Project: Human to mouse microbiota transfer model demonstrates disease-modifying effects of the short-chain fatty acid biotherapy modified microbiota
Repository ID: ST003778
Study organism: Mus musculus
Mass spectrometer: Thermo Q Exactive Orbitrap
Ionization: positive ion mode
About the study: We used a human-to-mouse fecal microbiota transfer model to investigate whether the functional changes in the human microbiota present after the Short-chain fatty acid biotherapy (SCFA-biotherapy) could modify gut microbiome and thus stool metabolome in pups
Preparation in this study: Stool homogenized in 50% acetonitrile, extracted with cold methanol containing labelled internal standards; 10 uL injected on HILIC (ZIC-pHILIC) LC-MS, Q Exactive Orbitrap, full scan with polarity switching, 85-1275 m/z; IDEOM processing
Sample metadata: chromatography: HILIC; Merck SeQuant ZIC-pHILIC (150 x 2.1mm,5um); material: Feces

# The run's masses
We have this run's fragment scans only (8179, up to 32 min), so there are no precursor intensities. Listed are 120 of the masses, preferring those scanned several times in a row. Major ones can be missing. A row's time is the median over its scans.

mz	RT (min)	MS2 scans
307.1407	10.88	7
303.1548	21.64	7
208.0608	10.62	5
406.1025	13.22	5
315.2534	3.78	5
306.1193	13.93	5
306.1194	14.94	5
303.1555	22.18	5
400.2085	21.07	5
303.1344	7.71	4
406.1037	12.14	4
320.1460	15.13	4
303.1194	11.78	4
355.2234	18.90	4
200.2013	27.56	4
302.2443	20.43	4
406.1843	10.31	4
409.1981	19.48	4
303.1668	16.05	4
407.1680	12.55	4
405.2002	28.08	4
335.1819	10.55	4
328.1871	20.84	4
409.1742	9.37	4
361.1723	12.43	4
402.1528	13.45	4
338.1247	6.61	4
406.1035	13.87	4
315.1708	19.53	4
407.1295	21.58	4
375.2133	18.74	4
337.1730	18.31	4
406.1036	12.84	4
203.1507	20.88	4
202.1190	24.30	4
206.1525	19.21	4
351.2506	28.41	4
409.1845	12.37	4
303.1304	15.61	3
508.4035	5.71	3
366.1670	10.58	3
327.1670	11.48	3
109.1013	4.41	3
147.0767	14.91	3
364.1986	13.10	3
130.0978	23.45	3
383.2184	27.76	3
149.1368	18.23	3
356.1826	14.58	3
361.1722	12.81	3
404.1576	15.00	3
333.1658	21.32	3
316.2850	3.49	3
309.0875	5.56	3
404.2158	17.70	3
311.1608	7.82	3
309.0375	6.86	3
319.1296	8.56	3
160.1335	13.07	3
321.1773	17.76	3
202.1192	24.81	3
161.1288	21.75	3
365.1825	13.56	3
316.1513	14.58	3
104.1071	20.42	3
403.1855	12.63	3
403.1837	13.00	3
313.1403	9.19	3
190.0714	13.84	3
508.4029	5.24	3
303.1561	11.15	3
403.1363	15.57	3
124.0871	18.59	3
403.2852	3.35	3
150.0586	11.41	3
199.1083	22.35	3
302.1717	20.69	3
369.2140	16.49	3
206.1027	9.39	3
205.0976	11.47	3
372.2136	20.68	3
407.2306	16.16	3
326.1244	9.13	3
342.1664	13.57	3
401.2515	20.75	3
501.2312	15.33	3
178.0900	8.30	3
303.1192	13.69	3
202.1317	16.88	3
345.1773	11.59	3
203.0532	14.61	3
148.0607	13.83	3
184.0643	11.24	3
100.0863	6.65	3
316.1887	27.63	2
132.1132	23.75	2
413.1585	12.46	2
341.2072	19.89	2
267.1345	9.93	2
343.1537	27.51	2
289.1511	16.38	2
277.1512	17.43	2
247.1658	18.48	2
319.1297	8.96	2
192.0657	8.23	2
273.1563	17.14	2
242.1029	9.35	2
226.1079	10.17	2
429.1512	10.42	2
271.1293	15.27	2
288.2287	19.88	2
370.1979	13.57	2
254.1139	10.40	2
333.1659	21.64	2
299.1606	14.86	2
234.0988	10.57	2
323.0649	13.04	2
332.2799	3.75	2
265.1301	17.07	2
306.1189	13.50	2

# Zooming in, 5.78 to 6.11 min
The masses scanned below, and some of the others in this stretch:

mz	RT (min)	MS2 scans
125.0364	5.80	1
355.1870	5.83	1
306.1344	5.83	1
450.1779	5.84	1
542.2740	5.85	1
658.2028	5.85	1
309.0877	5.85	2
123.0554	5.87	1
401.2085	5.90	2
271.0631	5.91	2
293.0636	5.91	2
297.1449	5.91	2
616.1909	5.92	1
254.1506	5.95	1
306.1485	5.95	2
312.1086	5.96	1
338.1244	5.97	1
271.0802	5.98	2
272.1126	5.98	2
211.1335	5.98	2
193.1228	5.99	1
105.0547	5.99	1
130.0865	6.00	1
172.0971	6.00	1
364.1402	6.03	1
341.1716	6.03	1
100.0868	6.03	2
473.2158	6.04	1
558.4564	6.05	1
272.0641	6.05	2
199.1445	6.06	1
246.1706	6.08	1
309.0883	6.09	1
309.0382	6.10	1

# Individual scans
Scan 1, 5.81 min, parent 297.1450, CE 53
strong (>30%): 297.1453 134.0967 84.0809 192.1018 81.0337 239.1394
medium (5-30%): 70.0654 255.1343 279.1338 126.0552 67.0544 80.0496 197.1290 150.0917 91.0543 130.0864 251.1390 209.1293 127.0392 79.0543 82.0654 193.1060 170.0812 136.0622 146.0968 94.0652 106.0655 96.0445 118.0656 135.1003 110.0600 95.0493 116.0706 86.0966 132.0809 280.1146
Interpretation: The ion is C14H21N2O5+.
Peak assignments:
- 297.1453 = precursor
- 279.1338 = C14H19N2O4+ loss of H2O
- 255.1343 = C12H19N2O4+ loss of C2H2O
- 251.1390 = C13H19N2O3+ loss of CH2O2
- 239.1394 = C12H19N2O3+ loss of C2H2O2
- 209.1293 = C11H17N2O2+ loss of C3H4O3
- 197.1290 = C10H17N2O2+ loss of C4H4O3
- 192.1018 = C11H14NO2+ loss of C3H7NO3
- 170.0812 = C8H12NO3+ loss of C6H9NO2
- 150.0917 = C9H12NO+ loss of C5H9NO4
- 146.0968 = C10H12N+ loss of C4H9NO5
- 134.0967 = C9H12N+ loss of C5H9NO5
- 132.0809 = C9H10N+ loss of C5H11NO5
- 130.0864 = C6H12NO2+ loss of C8H9NO3
- 127.0392 = C6H7O3+ loss of C8H14N2O2
- 126.0552 = C6H8NO2+ loss of C8H13NO3
- 118.0656 = C8H8N+ loss of C6H13NO5
- 116.0706 = C5H10NO2+ loss of C9H11NO3
- 110.0600 = C6H8NO+ loss of C8H13NO4
- 106.0655 = C7H8N+ loss of C7H13NO5
- 96.0445 = C5H6NO+
- 95.0493 = C6H7O+
- 94.0652 = C6H8N+
- 91.0543 = C7H7+
- 86.0966 = C5H12N+
- 84.0809 = C5H10N+
- 82.0654 = C5H8N+
- 81.0337 = C5H5O+
- 80.0496 = C5H6N+
- 79.0543 = C6H7+
- 70.0654 = C4H8N+
- 67.0544 = C5H7+

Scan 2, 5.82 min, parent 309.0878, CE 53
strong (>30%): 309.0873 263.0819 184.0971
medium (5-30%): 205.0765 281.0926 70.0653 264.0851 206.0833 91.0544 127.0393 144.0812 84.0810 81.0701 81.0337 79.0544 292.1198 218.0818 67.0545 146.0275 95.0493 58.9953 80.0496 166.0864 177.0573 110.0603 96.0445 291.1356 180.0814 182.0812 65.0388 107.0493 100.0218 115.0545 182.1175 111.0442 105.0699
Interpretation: Ion C17H13N2O4+, likely [M+H]+ of C17H12N2O4; structure open.
Possible structures for C17H12N2O4 [M+H]+ (probability):
- Flazin, O=C(O)c1cc2c([nH]c3ccccc32)c(-c2ccc(CO)o2)n1: 16%
- not listed: 84%
Peak assignments:
- 309.0873 = precursor
- 281.0926 = C16H13N2O3+ loss of CO
- 263.0819 = C16H11N2O2+ loss of CH2O2
- 206.0833 = C14H10N2+•
- 205.0765 = C14H9N2+ loss of C3H4O4
- 180.0814 = C13H10N+ loss of C4H3NO4
- 127.0393 = C6H7O3+ loss of C11H6N2O
- 115.0545 = C9H7+ loss of C8H6N2O4
- 111.0442 = C6H7O2+ loss of C11H6N2O2
- 107.0493 = C7H7O+
- 96.0445 = C5H6NO+
- 95.0493 = C6H7O+
- 91.0544 = C7H7+
- 81.0337 = C5H5O+
- 80.0496 = C5H6N+
- 79.0544 = C6H7+
- 67.0545 = C5H7+
- 65.0388 = C5H5+

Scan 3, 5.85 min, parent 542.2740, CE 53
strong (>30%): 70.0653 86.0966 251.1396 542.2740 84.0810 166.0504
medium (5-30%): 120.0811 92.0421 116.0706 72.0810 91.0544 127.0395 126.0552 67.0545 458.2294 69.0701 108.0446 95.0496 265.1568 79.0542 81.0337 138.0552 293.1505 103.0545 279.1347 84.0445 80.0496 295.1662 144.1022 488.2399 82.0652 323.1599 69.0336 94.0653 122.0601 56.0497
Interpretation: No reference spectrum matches. No formula scored well. Small ions: 144.1022 C7H14NO2+, 138.0552 C7H8NO2+, 127.0395 C6H7O3+, 126.0552 C6H8NO2+, 122.0601 C7H8NO+, 120.0811 C8H10N+, 116.0706 C5H10NO2+, 108.0446 C6H6NO+, 103.0545 C8H7+, 95.0496 C6H7O+, 94.0653 C6H8N+, 91.0544 C7H7+, 86.0966 C5H12N+, 84.0810 C5H10N+, 84.0445 C4H6NO+, 82.0652 C5H8N+, 81.0337 C5H5O+, 80.0496 C5H6N+, 79.0542 C6H7+, 72.0810 C4H10N+, 70.0653 C4H8N+, 69.0701 C5H9+, 69.0336 C4H5O+, 67.0545 C5H7+, 56.0497 C3H6N+. Commonly read as 120.0811 (phenylalanine immonium), 91.0544 (benzyl or tropylium), 84.0810 (lysine or pipecolate immonium), though other structures fit.

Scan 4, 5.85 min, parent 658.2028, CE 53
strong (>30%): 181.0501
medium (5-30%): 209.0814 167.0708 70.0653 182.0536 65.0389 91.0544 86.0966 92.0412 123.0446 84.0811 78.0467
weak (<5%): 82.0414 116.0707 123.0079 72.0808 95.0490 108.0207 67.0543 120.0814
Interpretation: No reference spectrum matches. No formula scored well. Small ions: 167.0708 C9H11O3+, 123.0446 C7H7O2+, 91.0544 C7H7+, 86.0966 C5H12N+, 84.0811 C5H10N+, 70.0653 C4H8N+, 65.0389 C5H5+.

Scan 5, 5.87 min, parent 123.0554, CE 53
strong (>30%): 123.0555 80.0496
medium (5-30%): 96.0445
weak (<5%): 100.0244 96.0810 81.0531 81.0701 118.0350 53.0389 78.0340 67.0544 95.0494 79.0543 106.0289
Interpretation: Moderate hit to Nicotinamide, NC(=O)c1cccnc1; C6H6N2O as [M+H]+. The formula is firmer than the structure. Ambiguous: Isonicotinamide (NC(=O)c1ccncc1) fits too.
Peak assignments:
- 123.0555 = precursor
- 106.0289 = C6H4NO+ loss of NH3
- 96.0445 = C5H6NO+ loss of HCN
- 80.0496 = C5H6N+ loss of HNCO
- 78.0340 = C5H4N+ loss of CH3NO
- 53.0389 = C4H5+ loss of C2H2N2O

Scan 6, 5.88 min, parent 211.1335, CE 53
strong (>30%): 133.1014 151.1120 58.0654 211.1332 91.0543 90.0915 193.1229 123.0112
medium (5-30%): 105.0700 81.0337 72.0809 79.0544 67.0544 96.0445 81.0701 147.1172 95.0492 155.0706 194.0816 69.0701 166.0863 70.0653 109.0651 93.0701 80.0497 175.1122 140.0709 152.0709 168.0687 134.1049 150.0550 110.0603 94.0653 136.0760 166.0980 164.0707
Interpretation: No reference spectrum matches. No formula scored well. Mass differences fit H2O to 193.1229, C4H8 to 155.0706, C2H4O2 to 151.1120, CH2O2 + H2O to 147.1172. Small ions: 166.0980 C8H12N3O+, 155.0706 C8H11O3+, 152.0709 C8H10NO2+, 151.1120 C10H15O+, 147.1172 C11H15+, 140.0709 C7H10NO2+, 136.0760 C8H10NO+, 133.1014 C10H13+, 109.0651 C7H9O+, 105.0700 C8H9+, 95.0492 C6H7O+, 93.0701 C7H9+, 91.0543 C7H7+, 90.0915 C4H12NO+, 81.0701 C6H9+, 81.0337 C5H5O+, 79.0544 C6H7+, 72.0809 C4H10N+, 69.0701 C5H9+, 67.0544 C5H7+, 58.0654 C3H8N+. Commonly read as 91.0543 (benzyl or tropylium), though other structures fit.

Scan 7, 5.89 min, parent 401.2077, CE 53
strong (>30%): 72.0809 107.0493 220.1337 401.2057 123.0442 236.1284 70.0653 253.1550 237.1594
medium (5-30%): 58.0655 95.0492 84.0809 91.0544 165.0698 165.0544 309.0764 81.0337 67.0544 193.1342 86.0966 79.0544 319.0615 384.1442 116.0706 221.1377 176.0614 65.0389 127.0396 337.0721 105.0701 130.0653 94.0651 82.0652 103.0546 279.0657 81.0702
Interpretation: Ion C22H29N2O5+, likely [M+H]+ of C22H28N2O5; structure open.
Possible structures for C22H28N2O5 [M+H]+ (probability):
- O=C(CCc1ccc(O)cc1)NCCCCNC(=O)CCc1ccc(O)c(O)c1 (in silico): 22%
- not listed: 78%
Peak assignments:
- 401.2057 = precursor
- 253.1550 = C13H21N2O3+ loss of C9H8O2
- 237.1594 = C13H21N2O2+ loss of C9H8O3
- 236.1284 = C13H18NO3+ loss of C9H11NO2
- 220.1337 = C13H18NO2+ loss of C9H11NO3
- 193.1342 = C11H17N2O+
- 176.0614 = C14H8+•
- 165.0698 = C13H9+
- 165.0544 = C9H9O3+
- 130.0653 = C9H8N+
- 127.0396 = C6H7O3+
- 123.0442 = C7H7O2+
- 116.0706 = C5H10NO2+
- 107.0493 = C7H7O+
- 105.0701 = C8H9+
- 103.0546 = C8H7+
- 95.0492 = C6H7O+
- 94.0651 = C6H8N+
- 91.0544 = C7H7+
- 86.0966 = C5H12N+
- 84.0809 = C5H10N+
- 82.0652 = C5H8N+
- 81.0702 = C6H9+
- 81.0337 = C5H5O+
- 79.0544 = C6H7+
- 72.0809 = C4H10N+
- 70.0653 = C4H8N+
- 67.0544 = C5H7+
- 65.0389 = C5H5+
- 58.0655 = C3H8N+

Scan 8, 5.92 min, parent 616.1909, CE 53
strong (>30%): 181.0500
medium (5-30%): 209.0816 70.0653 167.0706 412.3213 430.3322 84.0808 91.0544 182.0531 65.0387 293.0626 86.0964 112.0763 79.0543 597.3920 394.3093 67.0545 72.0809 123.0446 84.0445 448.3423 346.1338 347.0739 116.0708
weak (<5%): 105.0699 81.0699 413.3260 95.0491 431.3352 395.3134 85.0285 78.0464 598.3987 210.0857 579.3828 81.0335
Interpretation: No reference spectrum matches. No formula scored well. Small ions: 167.0706 C9H11O3+, 123.0446 C7H7O2+, 116.0708 C5H10NO2+, 112.0763 C6H10NO+, 91.0544 C7H7+, 86.0964 C5H12N+, 84.0808 C5H10N+, 84.0445 C4H6NO+, 79.0543 C6H7+, 72.0809 C4H10N+, 70.0653 C4H8N+, 67.0545 C5H7+, 65.0387 C5H5+. Commonly read as 70.0653 (proline immonium), though other structures fit. The spectrum may be mixed.

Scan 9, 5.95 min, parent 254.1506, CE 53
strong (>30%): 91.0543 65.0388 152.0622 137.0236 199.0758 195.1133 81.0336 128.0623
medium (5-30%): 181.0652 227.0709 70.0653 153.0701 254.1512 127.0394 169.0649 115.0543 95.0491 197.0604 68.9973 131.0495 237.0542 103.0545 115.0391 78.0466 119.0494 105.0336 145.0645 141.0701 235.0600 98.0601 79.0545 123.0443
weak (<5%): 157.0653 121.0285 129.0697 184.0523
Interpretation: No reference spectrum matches. Ranked ion formulas (unconfirmed): C12H20N3O3+, score 0.11. Small ions: 127.0394 C6H7O3+, 123.0443 C7H7O2+, 115.0543 C9H7+, 115.0391 C5H7O3+, 103.0545 C8H7+, 98.0601 C5H8NO+, 95.0491 C6H7O+, 91.0543 C7H7+, 81.0336 C5H5O+, 79.0545 C6H7+, 70.0653 C4H8N+, 65.0388 C5H5+. Commonly read as 91.0543 (benzyl or tropylium), 70.0653 (proline immonium), though other structures fit. The spectrum may be mixed.

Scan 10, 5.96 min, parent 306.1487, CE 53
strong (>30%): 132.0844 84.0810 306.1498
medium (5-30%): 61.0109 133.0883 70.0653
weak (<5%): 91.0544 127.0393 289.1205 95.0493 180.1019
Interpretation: Best ion formula, uncertain: C12H24N3O4S+.
Peak assignments:
- 306.1498 = precursor
- 132.0844 = C6H14NS+ loss of C6H10N2O4
- 91.0544 = C7H7+
- 84.0810 = C5H10N+
- 70.0653 = C4H8N+
- 61.0109 = C2H5S+

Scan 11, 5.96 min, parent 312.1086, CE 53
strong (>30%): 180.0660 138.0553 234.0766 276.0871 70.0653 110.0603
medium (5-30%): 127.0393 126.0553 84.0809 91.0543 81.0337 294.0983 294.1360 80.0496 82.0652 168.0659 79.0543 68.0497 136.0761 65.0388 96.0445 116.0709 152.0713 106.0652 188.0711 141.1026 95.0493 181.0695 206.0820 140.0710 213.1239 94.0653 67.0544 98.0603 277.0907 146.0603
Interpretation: Ion C14H18NO7+, likely [M+H]+ of C14H17NO7; structure open.
Peak assignments:
- 294.0983 = C14H16NO6+ loss of H2O
- 276.0871 = C14H14NO5+ loss of 2 H2O
- 234.0766 = C12H12NO4+ loss of C2H6O3
- 206.0820 = C11H12NO3+ loss of C3H6O4
- 188.0711 = C11H10NO2+ loss of C3H8O5
- 180.0660 = C9H10NO3+ loss of C5H8O4
- 168.0659 = C8H10NO3+ loss of C6H8O4
- 152.0713 = C8H10NO2+ loss of C6H8O5
- 146.0603 = C9H8NO+ loss of C5H10O6
- 140.0710 = C7H10NO2+ loss of C7H8O5
- 138.0553 = C7H8NO2+ loss of C7H10O5
- 136.0761 = C8H10NO+ loss of C6H8O6
- 127.0393 = C6H7O3+ loss of C8H11NO4
- 126.0553 = C6H8NO2+ loss of C8H10O5
- 116.0709 = C5H10NO2+ loss of C9H8O5
- 110.0603 = C6H8NO+
- 106.0652 = C7H8N+
- 98.0603 = C5H8NO+
- 96.0445 = C5H6NO+
- 95.0493 = C6H7O+
- 94.0653 = C6H8N+
- 91.0543 = C7H7+
- 84.0809 = C5H10N+
- 82.0652 = C5H8N+
- 81.0337 = C5H5O+
- 80.0496 = C5H6N+
- 79.0543 = C6H7+
- 70.0653 = C4H8N+
- 68.0497 = C4H6N+
- 67.0544 = C5H7+
- 65.0388 = C5H5+

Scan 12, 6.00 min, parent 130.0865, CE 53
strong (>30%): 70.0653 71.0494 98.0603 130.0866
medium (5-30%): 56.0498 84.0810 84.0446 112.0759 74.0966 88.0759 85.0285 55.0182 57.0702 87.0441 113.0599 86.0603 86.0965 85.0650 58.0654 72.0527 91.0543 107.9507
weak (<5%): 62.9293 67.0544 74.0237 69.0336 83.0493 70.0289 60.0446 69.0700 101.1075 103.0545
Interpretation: The ion is C6H12NO2+.
Peak assignments:
- 130.0866 = precursor
- 113.0599 = C6H9O2+ loss of NH3
- 112.0759 = C6H10NO+ loss of H2O
- 98.0603 = C5H8NO+ loss of CH4O
- 88.0759 = C4H10NO+ loss of C2H2O
- 87.0441 = C4H7O2+ loss of C2H5N
- 86.0965 = C5H12N+ loss of CO2
- 86.0603 = C4H8NO+ loss of C2H4O
- 85.0650 = C5H9O+ loss of CH3NO
- 85.0285 = C4H5O2+ loss of C2H7N
- 84.0810 = C5H10N+ loss of CH2O2
- 84.0446 = C4H6NO+ loss of C2H6O
- 74.0966 = C4H12N+ loss of C2O2
- 71.0494 = C4H7O+ loss of C2H5NO
- 70.0653 = C4H8N+ loss of C2H4O2
- 58.0654 = C3H8N+ loss of C3H4O2
- 57.0702 = C4H9+ loss of C2H3NO2
- 56.0498 = C3H6N+ loss of C3H6O2
- 55.0182 = C3H3O+ loss of C3H9NO

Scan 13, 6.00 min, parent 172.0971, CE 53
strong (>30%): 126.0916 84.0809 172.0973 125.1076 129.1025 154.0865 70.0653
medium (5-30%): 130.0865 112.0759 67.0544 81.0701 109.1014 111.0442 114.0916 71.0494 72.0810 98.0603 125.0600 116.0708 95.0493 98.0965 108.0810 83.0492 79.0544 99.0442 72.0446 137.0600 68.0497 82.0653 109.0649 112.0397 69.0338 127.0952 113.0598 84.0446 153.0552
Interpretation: Ion C8H14NO3+, likely [M+H]+ of C8H13NO3; structure open.
Peak assignments:
- 172.0973 = precursor
- 154.0865 = C8H12NO2+ loss of H2O
- 137.0600 = C8H9O2+ loss of H2O + NH3
- 130.0865 = C6H12NO2+ loss of C2H2O
- 126.0916 = C7H12NO+ loss of CH2O2
- 125.0600 = C7H9O2+ loss of CH5NO
- 116.0708 = C5H10NO2+ loss of C3H4O
- 114.0916 = C6H12NO+ loss of C2H2O2
- 113.0598 = C6H9O2+ loss of C2H5NO
- 112.0759 = C6H10NO+ loss of C2H4O2
- 112.0397 = C5H6NO2+ loss of C3H8O
- 111.0442 = C6H7O2+ loss of C2H7NO
- 109.0649 = C7H9O+ loss of CH5NO2
- 108.0810 = C7H10N+ loss of CH2O2 + H2O
- 99.0442 = C5H7O2+ loss of C3H7NO
- 98.0965 = C6H12N+ loss of C2H2O3
- 98.0603 = C5H8NO+ loss of C3H6O2
- 95.0493 = C6H7O+ loss of C2H7NO2
- 84.0809 = C5H10N+ loss of C3H4O3
- 84.0446 = C4H6NO+ loss of C4H8O2
- 83.0492 = C5H7O+ loss of C3H7NO2
- 82.0653 = C5H8N+ loss of C3H6O3
- 81.0701 = C6H9+ loss of C2H5NO3
- 79.0544 = C6H7+ loss of C2H7NO3
- 72.0810 = C4H10N+ loss of C4H4O3
- 72.0446 = C3H6NO+ loss of C5H8O2
- 71.0494 = C4H7O+ loss of C4H7NO2
- 70.0653 = C4H8N+ loss of C4H6O3
- 69.0338 = C4H5O+ loss of C4H9NO2
- 68.0497 = C4H6N+ loss of C4H8O3
- 67.0544 = C5H7+ loss of C3H7NO3

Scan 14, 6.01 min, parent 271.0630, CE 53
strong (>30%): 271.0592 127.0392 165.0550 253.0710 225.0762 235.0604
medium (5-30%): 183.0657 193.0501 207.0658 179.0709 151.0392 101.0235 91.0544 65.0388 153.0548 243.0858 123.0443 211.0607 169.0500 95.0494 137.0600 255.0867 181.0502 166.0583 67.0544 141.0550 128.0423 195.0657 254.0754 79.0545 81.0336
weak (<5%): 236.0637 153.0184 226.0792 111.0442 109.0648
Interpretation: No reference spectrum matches. No formula scored well. Small ions: 169.0500 C8H9O4+, 153.0548 C8H9O3+, 141.0550 C7H9O3+, 137.0600 C8H9O2+, 127.0392 C6H7O3+, 123.0443 C7H7O2+, 101.0235 C4H5O3+, 95.0494 C6H7O+, 91.0544 C7H7+, 81.0336 C5H5O+, 79.0545 C6H7+, 67.0544 C5H7+, 65.0388 C5H5+. Commonly read as 91.0544 (benzyl or tropylium), though other structures fit. The spectrum may be mixed.

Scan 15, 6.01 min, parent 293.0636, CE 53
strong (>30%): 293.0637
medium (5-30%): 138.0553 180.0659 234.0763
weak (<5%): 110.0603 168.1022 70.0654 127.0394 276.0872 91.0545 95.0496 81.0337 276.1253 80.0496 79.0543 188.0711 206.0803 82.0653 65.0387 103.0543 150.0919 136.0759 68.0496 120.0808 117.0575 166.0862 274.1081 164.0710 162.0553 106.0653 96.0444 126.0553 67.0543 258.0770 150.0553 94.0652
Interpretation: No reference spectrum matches. No formula scored well. Small ions: 138.0553 C7H8NO2+, 127.0394 C6H7O3+, 126.0553 C6H8NO2+, 110.0603 C6H8NO+, 106.0653 C7H8N+, 103.0543 C8H7+, 96.0444 C5H6NO+, 95.0496 C6H7O+, 91.0545 C7H7+, 82.0653 C5H8N+, 81.0337 C5H5O+, 80.0496 C5H6N+, 79.0543 C6H7+, 70.0654 C4H8N+, 68.0496 C4H6N+, 67.0543 C5H7+, 65.0387 C5H5+. Commonly read as 91.0545 (benzyl or tropylium), 70.0654 (proline immonium), though other structures fit.

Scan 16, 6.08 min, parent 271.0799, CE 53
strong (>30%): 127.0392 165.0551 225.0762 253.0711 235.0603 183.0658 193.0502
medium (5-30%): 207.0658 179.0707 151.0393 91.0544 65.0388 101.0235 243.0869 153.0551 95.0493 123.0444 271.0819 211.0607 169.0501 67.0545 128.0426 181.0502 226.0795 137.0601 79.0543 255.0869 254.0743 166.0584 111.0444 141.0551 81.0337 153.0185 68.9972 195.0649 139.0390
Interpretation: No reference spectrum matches. No formula scored well. Small ions: 169.0501 C8H9O4+, 153.0551 C8H9O3+, 141.0551 C7H9O3+, 139.0390 C7H7O3+, 137.0601 C8H9O2+, 127.0392 C6H7O3+, 123.0444 C7H7O2+, 111.0444 C6H7O2+, 101.0235 C4H5O3+, 95.0493 C6H7O+, 91.0544 C7H7+, 81.0337 C5H5O+, 79.0543 C6H7+, 67.0545 C5H7+, 65.0388 C5H5+. Commonly read as 91.0544 (benzyl or tropylium), though other structures fit.

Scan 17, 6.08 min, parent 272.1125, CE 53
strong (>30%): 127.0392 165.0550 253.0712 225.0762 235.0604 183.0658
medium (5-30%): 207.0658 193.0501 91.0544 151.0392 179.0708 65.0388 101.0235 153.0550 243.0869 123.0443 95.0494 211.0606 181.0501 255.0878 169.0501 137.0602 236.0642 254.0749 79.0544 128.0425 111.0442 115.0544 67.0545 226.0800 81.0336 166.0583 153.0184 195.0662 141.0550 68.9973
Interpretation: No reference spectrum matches. Ranked ion formulas (unconfirmed): C12H18NO6+, score 0.55. If C12H18NO6+: assigned ions: 243.0869 C11H15O6+, 225.0762 C11H13O5+, 211.0606 C10H11O5+, 207.0658 C11H11O4+, 195.0662 C10H11O4+, 193.0501 C10H9O4+, 183.0658 C9H11O4+, 181.0501 C9H9O4+, 179.0708 C10H11O3+, 169.0501 C8H9O4+, 165.0550 C9H9O3+, 153.0550 C8H9O3+, 153.0184 C7H5O4+, 151.0392 C8H7O3+, 141.0550 C7H9O3+, 137.0602 C8H9O2+, 127.0392 C6H7O3+, 123.0443 C7H7O2+, 115.0544 C9H7+, 111.0442 C6H7O2+, 101.0235 C4H5O3+, 95.0494 C6H7O+, 91.0544 C7H7+, 81.0336 C5H5O+, 79.0544 C6H7+, 68.9973 C3HO2+, 67.0545 C5H7+, 65.0388 C5H5+. The spectrum may be mixed.

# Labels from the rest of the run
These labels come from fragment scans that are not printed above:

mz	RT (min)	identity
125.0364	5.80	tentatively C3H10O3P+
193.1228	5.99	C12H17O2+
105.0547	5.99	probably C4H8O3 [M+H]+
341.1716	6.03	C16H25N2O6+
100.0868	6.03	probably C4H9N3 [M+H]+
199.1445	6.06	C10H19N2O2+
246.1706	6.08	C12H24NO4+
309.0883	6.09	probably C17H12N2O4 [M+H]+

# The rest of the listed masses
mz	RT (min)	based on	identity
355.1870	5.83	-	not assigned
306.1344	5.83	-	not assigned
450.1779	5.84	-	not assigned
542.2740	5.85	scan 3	not assigned
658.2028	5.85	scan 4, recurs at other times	not assigned (perhaps background, or a peak's tail)
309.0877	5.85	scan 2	probably C17H12N2O4 [M+H]+
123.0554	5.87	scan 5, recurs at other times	tentatively Nicotinamide or an isomer, C6H6N2O [M+H]+ (perhaps background, or a peak's tail)
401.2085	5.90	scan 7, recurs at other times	probably C22H28N2O5 [M+H]+ (perhaps background, or a peak's tail)
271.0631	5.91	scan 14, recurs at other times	not assigned (perhaps background, or a peak's tail)
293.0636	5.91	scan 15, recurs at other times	not assigned (perhaps background, or a peak's tail)
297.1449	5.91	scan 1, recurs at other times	C14H21N2O5+ (perhaps background, or a peak's tail)
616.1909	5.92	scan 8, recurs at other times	not assigned (perhaps background, or a peak's tail)
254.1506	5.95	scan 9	not assigned
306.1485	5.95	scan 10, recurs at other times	tentatively C12H24N3O4S+ (perhaps background, or a peak's tail)
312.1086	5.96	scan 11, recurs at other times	probably C14H17NO7 [M+H]+ (perhaps background, or a peak's tail)
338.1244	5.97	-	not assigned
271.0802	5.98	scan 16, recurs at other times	not assigned (perhaps background, or a peak's tail)
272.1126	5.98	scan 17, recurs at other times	not assigned (perhaps background, or a peak's tail)
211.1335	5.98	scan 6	not assigned
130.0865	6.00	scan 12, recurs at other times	C6H12NO2+ (perhaps background, or a peak's tail)
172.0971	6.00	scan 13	probably C8H13NO3 [M+H]+
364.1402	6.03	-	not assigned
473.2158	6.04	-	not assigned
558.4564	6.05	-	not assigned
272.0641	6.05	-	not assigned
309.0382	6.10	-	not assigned